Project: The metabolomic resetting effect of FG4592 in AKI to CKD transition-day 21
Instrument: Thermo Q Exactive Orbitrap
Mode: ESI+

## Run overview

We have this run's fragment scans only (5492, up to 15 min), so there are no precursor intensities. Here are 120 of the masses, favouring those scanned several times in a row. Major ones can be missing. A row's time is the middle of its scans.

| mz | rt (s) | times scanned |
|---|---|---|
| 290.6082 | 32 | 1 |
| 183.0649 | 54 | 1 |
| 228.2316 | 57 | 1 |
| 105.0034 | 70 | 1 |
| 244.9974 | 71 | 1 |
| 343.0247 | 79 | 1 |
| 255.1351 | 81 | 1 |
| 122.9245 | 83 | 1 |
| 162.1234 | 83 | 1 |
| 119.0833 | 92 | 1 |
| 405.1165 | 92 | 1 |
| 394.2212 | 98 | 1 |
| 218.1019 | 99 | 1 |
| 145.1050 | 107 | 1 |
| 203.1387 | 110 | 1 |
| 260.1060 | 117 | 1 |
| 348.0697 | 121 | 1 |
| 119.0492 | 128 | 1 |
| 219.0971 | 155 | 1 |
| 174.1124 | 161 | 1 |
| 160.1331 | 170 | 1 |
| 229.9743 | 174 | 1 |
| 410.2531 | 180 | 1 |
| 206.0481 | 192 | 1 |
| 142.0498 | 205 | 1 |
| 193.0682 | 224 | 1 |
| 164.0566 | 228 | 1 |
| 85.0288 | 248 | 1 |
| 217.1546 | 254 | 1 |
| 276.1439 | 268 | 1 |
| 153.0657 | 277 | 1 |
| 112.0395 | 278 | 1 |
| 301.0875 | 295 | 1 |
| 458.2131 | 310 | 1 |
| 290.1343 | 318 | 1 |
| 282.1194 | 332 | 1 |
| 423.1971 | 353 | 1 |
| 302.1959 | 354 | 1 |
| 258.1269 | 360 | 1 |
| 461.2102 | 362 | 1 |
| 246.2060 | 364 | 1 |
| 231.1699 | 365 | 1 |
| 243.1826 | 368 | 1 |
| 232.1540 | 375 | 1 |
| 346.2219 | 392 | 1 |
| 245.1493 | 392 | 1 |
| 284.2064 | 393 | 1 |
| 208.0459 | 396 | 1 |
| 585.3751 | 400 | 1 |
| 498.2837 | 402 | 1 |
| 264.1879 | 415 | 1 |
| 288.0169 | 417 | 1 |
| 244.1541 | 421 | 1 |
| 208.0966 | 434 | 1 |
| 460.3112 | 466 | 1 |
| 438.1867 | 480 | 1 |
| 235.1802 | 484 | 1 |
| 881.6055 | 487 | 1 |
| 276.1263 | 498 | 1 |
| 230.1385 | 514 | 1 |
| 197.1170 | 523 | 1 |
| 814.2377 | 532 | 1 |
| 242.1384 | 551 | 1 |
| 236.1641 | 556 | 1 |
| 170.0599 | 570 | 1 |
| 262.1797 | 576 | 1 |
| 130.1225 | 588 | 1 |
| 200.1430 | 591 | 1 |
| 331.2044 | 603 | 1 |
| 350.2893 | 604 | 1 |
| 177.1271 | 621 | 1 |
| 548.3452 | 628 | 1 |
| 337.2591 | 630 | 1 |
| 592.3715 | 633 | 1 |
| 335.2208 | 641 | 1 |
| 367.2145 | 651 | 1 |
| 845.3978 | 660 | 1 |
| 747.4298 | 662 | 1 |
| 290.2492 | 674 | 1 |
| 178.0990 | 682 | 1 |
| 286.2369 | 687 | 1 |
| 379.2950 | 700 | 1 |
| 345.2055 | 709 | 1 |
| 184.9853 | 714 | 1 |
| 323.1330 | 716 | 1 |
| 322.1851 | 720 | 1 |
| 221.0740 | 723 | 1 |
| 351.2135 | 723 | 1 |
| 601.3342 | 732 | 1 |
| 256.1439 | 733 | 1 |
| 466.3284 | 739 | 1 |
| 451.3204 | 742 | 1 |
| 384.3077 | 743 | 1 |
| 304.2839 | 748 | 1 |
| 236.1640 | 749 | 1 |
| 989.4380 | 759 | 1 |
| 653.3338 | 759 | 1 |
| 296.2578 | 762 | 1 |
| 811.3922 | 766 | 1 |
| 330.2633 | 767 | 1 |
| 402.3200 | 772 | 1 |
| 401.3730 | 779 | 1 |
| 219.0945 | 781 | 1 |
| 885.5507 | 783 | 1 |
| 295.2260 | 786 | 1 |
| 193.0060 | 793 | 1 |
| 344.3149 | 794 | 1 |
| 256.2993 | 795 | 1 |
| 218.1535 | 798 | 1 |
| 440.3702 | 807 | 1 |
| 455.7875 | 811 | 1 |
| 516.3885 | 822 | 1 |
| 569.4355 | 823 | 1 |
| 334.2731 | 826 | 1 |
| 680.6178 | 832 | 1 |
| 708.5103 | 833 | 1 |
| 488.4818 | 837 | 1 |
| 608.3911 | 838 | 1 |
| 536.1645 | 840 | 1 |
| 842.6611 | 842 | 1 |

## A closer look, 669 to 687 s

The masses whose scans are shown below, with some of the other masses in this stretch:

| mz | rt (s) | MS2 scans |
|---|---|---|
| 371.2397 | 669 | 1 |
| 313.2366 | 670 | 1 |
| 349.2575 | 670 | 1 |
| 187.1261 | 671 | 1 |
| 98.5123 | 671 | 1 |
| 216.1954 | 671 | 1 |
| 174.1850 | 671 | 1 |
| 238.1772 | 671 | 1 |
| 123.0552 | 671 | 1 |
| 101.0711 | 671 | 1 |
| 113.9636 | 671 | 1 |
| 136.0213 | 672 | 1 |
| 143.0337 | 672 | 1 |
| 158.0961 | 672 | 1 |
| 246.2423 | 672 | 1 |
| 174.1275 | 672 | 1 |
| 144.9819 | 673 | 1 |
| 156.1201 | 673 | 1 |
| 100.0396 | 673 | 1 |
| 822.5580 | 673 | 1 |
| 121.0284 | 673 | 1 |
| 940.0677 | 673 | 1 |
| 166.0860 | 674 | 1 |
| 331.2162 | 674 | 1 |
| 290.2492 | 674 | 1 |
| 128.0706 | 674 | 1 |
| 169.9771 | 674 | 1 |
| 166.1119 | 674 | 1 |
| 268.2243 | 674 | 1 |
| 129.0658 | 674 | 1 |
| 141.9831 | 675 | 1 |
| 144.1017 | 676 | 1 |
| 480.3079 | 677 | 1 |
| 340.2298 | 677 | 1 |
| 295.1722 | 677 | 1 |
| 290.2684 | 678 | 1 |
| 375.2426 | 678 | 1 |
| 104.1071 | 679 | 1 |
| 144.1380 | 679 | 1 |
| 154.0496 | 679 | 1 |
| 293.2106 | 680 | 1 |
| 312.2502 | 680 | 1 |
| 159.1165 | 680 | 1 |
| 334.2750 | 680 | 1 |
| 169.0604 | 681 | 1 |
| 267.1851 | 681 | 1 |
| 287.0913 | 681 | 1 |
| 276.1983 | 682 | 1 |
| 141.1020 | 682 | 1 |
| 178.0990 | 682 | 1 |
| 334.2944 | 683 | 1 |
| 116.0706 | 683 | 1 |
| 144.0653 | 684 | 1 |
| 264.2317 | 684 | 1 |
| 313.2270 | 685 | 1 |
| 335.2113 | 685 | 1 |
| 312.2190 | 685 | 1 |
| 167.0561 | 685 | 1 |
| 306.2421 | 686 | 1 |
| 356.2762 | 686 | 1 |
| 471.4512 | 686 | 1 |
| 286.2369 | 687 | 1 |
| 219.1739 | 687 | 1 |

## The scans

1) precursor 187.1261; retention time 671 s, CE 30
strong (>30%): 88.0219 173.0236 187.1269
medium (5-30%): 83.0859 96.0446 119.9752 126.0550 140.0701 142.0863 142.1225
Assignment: Low-mass fragments fit 83.0859 C6H11+. No confident formula. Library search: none. The spectrum may be mixed.

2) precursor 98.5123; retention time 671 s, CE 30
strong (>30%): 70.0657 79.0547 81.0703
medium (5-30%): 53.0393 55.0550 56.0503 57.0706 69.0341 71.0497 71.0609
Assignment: No confident formula. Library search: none.

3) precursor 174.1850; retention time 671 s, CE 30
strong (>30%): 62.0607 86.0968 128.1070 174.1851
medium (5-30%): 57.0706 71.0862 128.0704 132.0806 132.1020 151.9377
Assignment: C10H24NO+; most likely C10H23NO as [M+H]+. No structure assigned. The spectrum may be mixed.

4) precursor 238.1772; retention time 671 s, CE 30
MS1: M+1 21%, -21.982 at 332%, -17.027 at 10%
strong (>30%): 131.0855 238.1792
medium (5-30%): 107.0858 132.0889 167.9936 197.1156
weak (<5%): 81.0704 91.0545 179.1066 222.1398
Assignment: Composition C12H25NNaO2+; not identified further. This ion alone may not settle the call. Some main peaks are unassigned, so the spectrum may be mixed.

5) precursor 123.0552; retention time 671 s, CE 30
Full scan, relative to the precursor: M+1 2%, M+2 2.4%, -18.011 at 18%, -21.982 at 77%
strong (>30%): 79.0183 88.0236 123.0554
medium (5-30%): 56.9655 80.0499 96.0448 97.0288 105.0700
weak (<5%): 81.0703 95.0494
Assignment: C6H7N2O+; most likely C6H6N2O as [M+H]+. No structure assigned.

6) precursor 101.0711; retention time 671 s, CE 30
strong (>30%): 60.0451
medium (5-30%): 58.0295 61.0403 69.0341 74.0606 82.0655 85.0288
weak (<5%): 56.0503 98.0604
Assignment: Composition C4H9N2O+; not identified further.
Annotated peaks:
- 56.0503 C3H6N+ loss of CH3NO
- 58.0295 C2H4NO+ loss of C2H5N
- 60.0451 C2H6NO+ loss of C2H3N
- 74.0606 C3H8NO+ loss of HCN

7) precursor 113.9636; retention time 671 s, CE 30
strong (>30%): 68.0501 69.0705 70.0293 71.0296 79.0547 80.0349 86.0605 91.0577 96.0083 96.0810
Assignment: No confident formula. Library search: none. The spectrum may be mixed.

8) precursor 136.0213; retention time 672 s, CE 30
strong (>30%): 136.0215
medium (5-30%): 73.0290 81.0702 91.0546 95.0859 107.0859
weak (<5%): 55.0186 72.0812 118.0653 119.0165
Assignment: Low-mass fragments fit 73.0290 C3H5O2+. No confident formula. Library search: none. The spectrum may be mixed.

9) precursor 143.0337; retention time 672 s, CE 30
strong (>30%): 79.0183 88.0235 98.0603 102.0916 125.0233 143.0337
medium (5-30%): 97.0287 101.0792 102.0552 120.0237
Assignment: Losses from the precursor: H2O to 125.0233, CH2O2 + H2O to 79.0183. Low-mass fragments fit 125.0233 C6H5O3+, 97.0287 C5H5O2+, 79.0183 C5H3O+. No confident formula. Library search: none. The spectrum may be mixed.

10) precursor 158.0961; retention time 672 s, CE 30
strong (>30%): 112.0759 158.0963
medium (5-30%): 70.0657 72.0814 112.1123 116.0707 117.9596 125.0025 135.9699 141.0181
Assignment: Tentative composition C11H12N+. This spectrum alone may not be enough to confirm it. The spectrum may be mixed.

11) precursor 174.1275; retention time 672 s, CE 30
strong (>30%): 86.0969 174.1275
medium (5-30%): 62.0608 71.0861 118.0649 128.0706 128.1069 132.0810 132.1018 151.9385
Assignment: Tentative composition C12H16N+. The spectrum may be mixed.

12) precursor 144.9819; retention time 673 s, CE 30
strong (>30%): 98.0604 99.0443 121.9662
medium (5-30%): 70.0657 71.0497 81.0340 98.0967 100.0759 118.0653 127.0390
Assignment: No confident formula. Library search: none. The spectrum may be mixed.

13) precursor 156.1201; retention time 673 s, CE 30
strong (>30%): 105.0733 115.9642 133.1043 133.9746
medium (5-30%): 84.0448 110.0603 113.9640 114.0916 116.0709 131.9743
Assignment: No confident formula. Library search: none. The spectrum may be mixed.

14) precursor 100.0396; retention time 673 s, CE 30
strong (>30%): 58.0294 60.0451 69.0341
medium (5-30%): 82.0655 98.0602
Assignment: C4H6NO2+; most likely C4H5NO2 as [M+H]+. No structure assigned. The spectrum may be mixed.
Annotated peaks:
- 58.0294 C2H4NO+ loss of C2H2O

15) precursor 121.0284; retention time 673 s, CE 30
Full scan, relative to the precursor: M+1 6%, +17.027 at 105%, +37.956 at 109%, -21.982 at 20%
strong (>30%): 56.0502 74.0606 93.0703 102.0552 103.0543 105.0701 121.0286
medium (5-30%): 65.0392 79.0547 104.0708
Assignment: Tentative composition C7H5O2+. This spectrum alone may not be enough to confirm it.

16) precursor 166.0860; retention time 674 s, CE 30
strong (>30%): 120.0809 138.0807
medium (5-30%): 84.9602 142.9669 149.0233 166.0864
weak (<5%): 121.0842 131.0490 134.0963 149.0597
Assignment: Composition C9H12NO2+; not identified further. The spectrum may be mixed.
Annotated peaks:
- 120.0809 C8H10N+ loss of CH2O2
- 166.0864 precursor
Structure candidates, most likely first:
- 0.29 Cinnamic acid, O=C(O)C=Cc1ccccc1 as [M+NH4]+
- 0.13 Phenylalanine, NC(Cc1ccccc1)C(=O)O as [M+H]+
- 0.58 none of these

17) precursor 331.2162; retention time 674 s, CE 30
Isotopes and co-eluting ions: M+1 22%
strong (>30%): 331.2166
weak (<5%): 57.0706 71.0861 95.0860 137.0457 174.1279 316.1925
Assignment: Composition C23H27N2+; not identified further. This scan alone may not settle the call.
Annotated peaks:
- 57.0706 C4H9+
- 71.0861 C5H11+
- 95.0860 C7H11+
- 174.1279 C12H16N+
- 331.2166 precursor
Structure candidates for C23H26N2 [M+H]+, most likely first:
- 0.43 Leucomalachite green, CN(C)c1ccc(C(c2ccccc2)c2ccc(N(C)C)cc2)cc1
- 0.57 none of these

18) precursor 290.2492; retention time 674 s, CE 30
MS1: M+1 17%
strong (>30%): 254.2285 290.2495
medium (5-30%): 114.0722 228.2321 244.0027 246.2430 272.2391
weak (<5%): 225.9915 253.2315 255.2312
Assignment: Losses from the precursor: H2O to 272.2391, 2 H2O to 254.2285. No confident formula. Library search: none.

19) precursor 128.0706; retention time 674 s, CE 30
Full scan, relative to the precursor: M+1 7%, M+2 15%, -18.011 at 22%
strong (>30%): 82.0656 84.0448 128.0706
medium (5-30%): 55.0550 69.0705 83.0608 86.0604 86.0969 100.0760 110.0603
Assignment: Tentative composition C6H10NO2+.
Annotated peaks:
- 55.0550 C4H7+ loss of C2H3NO2
- 69.0705 C5H9+ loss of CHNO2
- 82.0656 C5H8N+ loss of CH2O2
- 84.0448 C4H6NO+ loss of C2H4O
- 86.0604 C4H8NO+ loss of C2H2O
- 100.0760 C5H10NO+ loss of CO
- 110.0603 C6H8NO+ loss of H2O
- 128.0706 precursor

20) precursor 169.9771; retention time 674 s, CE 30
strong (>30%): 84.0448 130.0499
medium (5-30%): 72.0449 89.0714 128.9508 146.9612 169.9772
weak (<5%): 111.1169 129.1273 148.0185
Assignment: Likely iron adduct ion: FeC4H6N2O2+.

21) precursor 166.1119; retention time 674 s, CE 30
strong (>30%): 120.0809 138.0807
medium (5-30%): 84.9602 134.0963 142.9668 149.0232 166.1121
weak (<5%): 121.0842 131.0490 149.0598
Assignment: Losses from the precursor: C2H4 to 138.0807. Low-mass fragments fit 134.0963 C9H12N+, 120.0809 C8H10N+. Possible markers: 120.0809 (phenylalanine immonium). No confident formula. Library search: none. The spectrum may be mixed.

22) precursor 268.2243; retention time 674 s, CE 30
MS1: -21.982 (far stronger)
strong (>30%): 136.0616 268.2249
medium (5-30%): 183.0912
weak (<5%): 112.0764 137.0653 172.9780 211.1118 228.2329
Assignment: Composition C14H31NNaO2+; not identified further. This ion alone may not settle the call. Some main peaks are unassigned, so the spectrum may be mixed.

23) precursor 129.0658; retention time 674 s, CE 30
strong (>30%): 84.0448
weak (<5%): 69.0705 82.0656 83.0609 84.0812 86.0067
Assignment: Likely Glutamine, NC(=O)CCC(N)C(=O)O (C5H10N2O3, [M+H-H2O]+). Class: Carboxylic acids and derivatives. The spectrum may be mixed.
Annotated peaks:
- 84.0448 C4H6NO+ loss of CH3NO
Structure candidates for C5H10N2O3 [M+H-H2O]+, most likely first:
- 0.86 Glutamine, NC(=O)CCC(N)C(=O)O
- 0.14 none of these

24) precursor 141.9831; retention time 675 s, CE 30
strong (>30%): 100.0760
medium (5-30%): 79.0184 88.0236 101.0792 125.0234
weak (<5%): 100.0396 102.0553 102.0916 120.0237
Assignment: Low-mass fragments fit 79.0184 C5H3O+. No confident formula. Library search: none. The spectrum may be mixed.

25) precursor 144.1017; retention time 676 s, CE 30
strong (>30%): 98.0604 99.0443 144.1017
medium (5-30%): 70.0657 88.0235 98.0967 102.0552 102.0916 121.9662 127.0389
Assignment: Composition C7H14NO2+; not identified further.
Annotated peaks:
- 70.0657 C4H8N+ loss of C3H6O2
- 98.0604 C5H8NO+ loss of C2H6O
- 98.0967 C6H12N+ loss of CH2O2
- 99.0443 C5H7O2+ loss of C2H7N
- 102.0552 C4H8NO2+ loss of C3H6
- 102.0916 C5H12NO+ loss of C2H2O
- 144.1017 precursor

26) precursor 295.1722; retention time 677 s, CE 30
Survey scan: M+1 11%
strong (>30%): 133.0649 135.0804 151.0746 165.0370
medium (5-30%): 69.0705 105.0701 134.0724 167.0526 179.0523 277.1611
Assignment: Tentative composition C17H27O2S+.
Annotated peaks:
- 69.0705 C5H9+
- 105.0701 C8H9+
- 133.0649 C9H9O+
- 134.0724 C9H10O+•
- 135.0804 C9H11O+
- 165.0370 C9H9OS+
- 167.0526 C9H11OS+
- 179.0523 C10H11OS+

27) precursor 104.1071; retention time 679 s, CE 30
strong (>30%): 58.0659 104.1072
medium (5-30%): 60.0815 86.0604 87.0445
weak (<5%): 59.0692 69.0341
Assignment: Composition C5H14NO+; not identified further. Class: Organonitrogen compounds.
Annotated peaks:
- 58.0659 C3H8N+ loss of C2H6O
- 60.0815 C3H10N+ loss of C2H4O
- 104.1072 precursor

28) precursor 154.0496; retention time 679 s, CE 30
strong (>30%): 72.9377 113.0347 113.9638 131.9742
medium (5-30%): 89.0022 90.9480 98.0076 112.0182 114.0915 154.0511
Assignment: Likely inorganic or metal-containing ion. The spectrum may be mixed.

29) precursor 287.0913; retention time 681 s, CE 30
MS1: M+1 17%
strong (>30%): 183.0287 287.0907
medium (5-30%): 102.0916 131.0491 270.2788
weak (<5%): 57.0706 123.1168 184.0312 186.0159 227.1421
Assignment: C16H15O5+; most likely C16H14O5 as [M+H]+. No structure assigned.
Annotated peaks:
- 131.0491 C9H7O+
- 183.0287 C8H7O5+
- 287.0907 precursor

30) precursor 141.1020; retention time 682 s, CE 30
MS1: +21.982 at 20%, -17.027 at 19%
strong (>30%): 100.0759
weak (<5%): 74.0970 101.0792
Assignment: Composition C7H13N2O+; not identified further.
Annotated peaks:
- 100.0759 C5H10NO+ loss of C2H3N

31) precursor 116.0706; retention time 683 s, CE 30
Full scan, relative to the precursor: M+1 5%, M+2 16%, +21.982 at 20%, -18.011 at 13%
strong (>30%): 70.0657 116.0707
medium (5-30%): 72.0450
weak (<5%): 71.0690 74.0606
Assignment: Composition C5H10NO2+; not identified further.
Annotated peaks:
- 70.0657 C4H8N+ loss of CH2O2
- 72.0450 C3H6NO+ loss of C2H4O
- 116.0707 precursor

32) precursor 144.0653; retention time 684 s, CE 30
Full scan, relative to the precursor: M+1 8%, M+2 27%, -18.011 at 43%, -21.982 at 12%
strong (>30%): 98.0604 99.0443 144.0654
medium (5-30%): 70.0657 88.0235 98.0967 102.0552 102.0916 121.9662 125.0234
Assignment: Composition C6H10NO3+; not identified further.
Annotated peaks:
- 70.0657 C4H8N+ loss of C2H2O3
- 98.0604 C5H8NO+ loss of CH2O2
- 99.0443 C5H7O2+ loss of CH3NO
- 102.0552 C4H8NO2+ loss of C2H2O
- 144.0654 precursor

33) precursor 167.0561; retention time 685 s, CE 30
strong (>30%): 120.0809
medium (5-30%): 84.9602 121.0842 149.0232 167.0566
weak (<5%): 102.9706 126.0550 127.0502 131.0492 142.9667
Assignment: Tentative composition C6H7N4O2+. This spectrum alone may not be enough to confirm it. Some main peaks are unassigned, so the spectrum may be mixed. The spectrum may be mixed.

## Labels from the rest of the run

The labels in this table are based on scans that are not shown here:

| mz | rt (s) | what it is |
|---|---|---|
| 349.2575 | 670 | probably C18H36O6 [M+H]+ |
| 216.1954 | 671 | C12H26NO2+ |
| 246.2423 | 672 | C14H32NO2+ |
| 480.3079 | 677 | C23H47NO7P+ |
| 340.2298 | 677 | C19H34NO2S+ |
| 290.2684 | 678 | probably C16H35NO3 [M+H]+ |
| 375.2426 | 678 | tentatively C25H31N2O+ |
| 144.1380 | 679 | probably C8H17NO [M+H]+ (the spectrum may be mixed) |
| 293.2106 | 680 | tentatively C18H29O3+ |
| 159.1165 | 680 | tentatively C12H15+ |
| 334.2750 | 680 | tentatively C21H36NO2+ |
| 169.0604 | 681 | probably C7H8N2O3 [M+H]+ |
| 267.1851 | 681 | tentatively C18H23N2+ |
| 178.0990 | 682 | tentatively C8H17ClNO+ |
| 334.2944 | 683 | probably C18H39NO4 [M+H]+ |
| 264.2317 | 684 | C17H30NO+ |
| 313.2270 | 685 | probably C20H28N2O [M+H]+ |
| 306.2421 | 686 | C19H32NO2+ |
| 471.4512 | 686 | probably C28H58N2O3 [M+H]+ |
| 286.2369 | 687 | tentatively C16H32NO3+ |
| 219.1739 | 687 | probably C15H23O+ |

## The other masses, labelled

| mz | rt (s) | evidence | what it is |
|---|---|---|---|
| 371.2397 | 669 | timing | probably [M+Na]+ of the molecule that gives 349.2575 (C18H36O6) |
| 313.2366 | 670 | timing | probably [M+H-2H2O]+ of the molecule that gives 349.2575 (C18H36O6) |
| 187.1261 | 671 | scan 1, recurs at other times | no label (perhaps background, or a peak's tail) |
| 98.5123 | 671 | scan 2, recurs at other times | no label (perhaps background, or a peak's tail) |
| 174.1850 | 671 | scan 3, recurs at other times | probably C10H23NO [M+H]+ (the spectrum may be mixed) (perhaps background, or a peak's tail) |
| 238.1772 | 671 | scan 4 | probably C12H25NNaO2+ (the spectrum may be mixed) |
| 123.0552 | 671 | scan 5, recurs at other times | probably C6H6N2O [M+H]+ (perhaps background, or a peak's tail) |
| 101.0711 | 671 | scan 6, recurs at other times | C4H9N2O+ (perhaps background, or a peak's tail) |
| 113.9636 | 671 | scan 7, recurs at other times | no label (perhaps background, or a peak's tail) |
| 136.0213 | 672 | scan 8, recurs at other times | no label (perhaps background, or a peak's tail) |
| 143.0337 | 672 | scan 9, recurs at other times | no label (perhaps background, or a peak's tail) |
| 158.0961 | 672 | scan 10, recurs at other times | tentatively C11H12N+ (the spectrum may be mixed) (perhaps background, or a peak's tail) |
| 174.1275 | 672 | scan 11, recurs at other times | tentatively C12H16N+ (the spectrum may be mixed) (perhaps background, or a peak's tail) |
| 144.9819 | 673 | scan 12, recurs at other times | no label (perhaps background, or a peak's tail) |
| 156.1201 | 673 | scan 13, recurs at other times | no label (perhaps background, or a peak's tail) |
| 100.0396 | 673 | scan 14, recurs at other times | probably C4H5NO2 [M+H]+ (the spectrum may be mixed) (perhaps background, or a peak's tail) |
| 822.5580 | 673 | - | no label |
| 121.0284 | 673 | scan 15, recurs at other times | tentatively C7H5O2+ (perhaps background, or a peak's tail) |
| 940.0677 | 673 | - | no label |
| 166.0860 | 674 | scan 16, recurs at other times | C9H12NO2+ (the spectrum may be mixed) (perhaps background, or a peak's tail) |
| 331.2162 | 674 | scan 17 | probably C23H27N2+ |
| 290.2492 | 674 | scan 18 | no label |
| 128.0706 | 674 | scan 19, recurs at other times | tentatively C6H10NO2+ (perhaps background, or a peak's tail) |
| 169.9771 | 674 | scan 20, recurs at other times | probably an iron adduct ion (perhaps background, or a peak's tail) |
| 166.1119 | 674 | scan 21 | no label |
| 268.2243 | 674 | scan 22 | probably C14H31NNaO2+ (the spectrum may be mixed) |
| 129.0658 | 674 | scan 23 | likely Glutamine, C5H10N2O3 [M+H-H2O]+ (the spectrum may be mixed) |
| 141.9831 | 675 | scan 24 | no label |
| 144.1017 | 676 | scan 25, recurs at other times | C7H14NO2+ (perhaps background, or a peak's tail) |
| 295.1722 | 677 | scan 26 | tentatively C17H27O2S+ |
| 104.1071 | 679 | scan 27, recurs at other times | C5H14NO+ (perhaps background, or a peak's tail) |
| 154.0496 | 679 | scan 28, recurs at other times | probably an inorganic or metal-containing ion (perhaps background, or a peak's tail) |
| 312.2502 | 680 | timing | probably [M+Na]+ of the molecule that gives 290.2684 (C16H35NO3) |
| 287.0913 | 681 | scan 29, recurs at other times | probably C16H14O5 [M+H]+ (perhaps background, or a peak's tail) |
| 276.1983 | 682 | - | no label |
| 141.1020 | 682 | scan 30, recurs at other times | C7H13N2O+ (perhaps background, or a peak's tail) |
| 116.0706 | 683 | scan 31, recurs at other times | C5H10NO2+ (perhaps background, or a peak's tail) |
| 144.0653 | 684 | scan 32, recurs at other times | C6H10NO3+ (perhaps background, or a peak's tail) |
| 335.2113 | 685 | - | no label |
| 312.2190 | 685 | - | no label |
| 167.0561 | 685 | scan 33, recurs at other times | tentatively C6H7N4O2+ (the spectrum may be mixed) (perhaps background, or a peak's tail) |
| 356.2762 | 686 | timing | probably [M+Na]+ of the molecule that gives 334.2944 (C18H39NO4) |

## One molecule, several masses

- At 670 s, 3 masses probably come from one molecule, C18H36O6: 349.2575 [M+H]+, 371.2397 [M+Na]+ and 313.2366 [M+H-2H2O]+.
- At 678 s, 2 masses probably come from one molecule, C16H35NO3: 290.2684 [M+H]+ and 312.2502 [M+Na]+.
- At 683 s, 2 masses probably come from one molecule, C18H39NO4: 334.2944 [M+H]+ and 356.2762 [M+Na]+.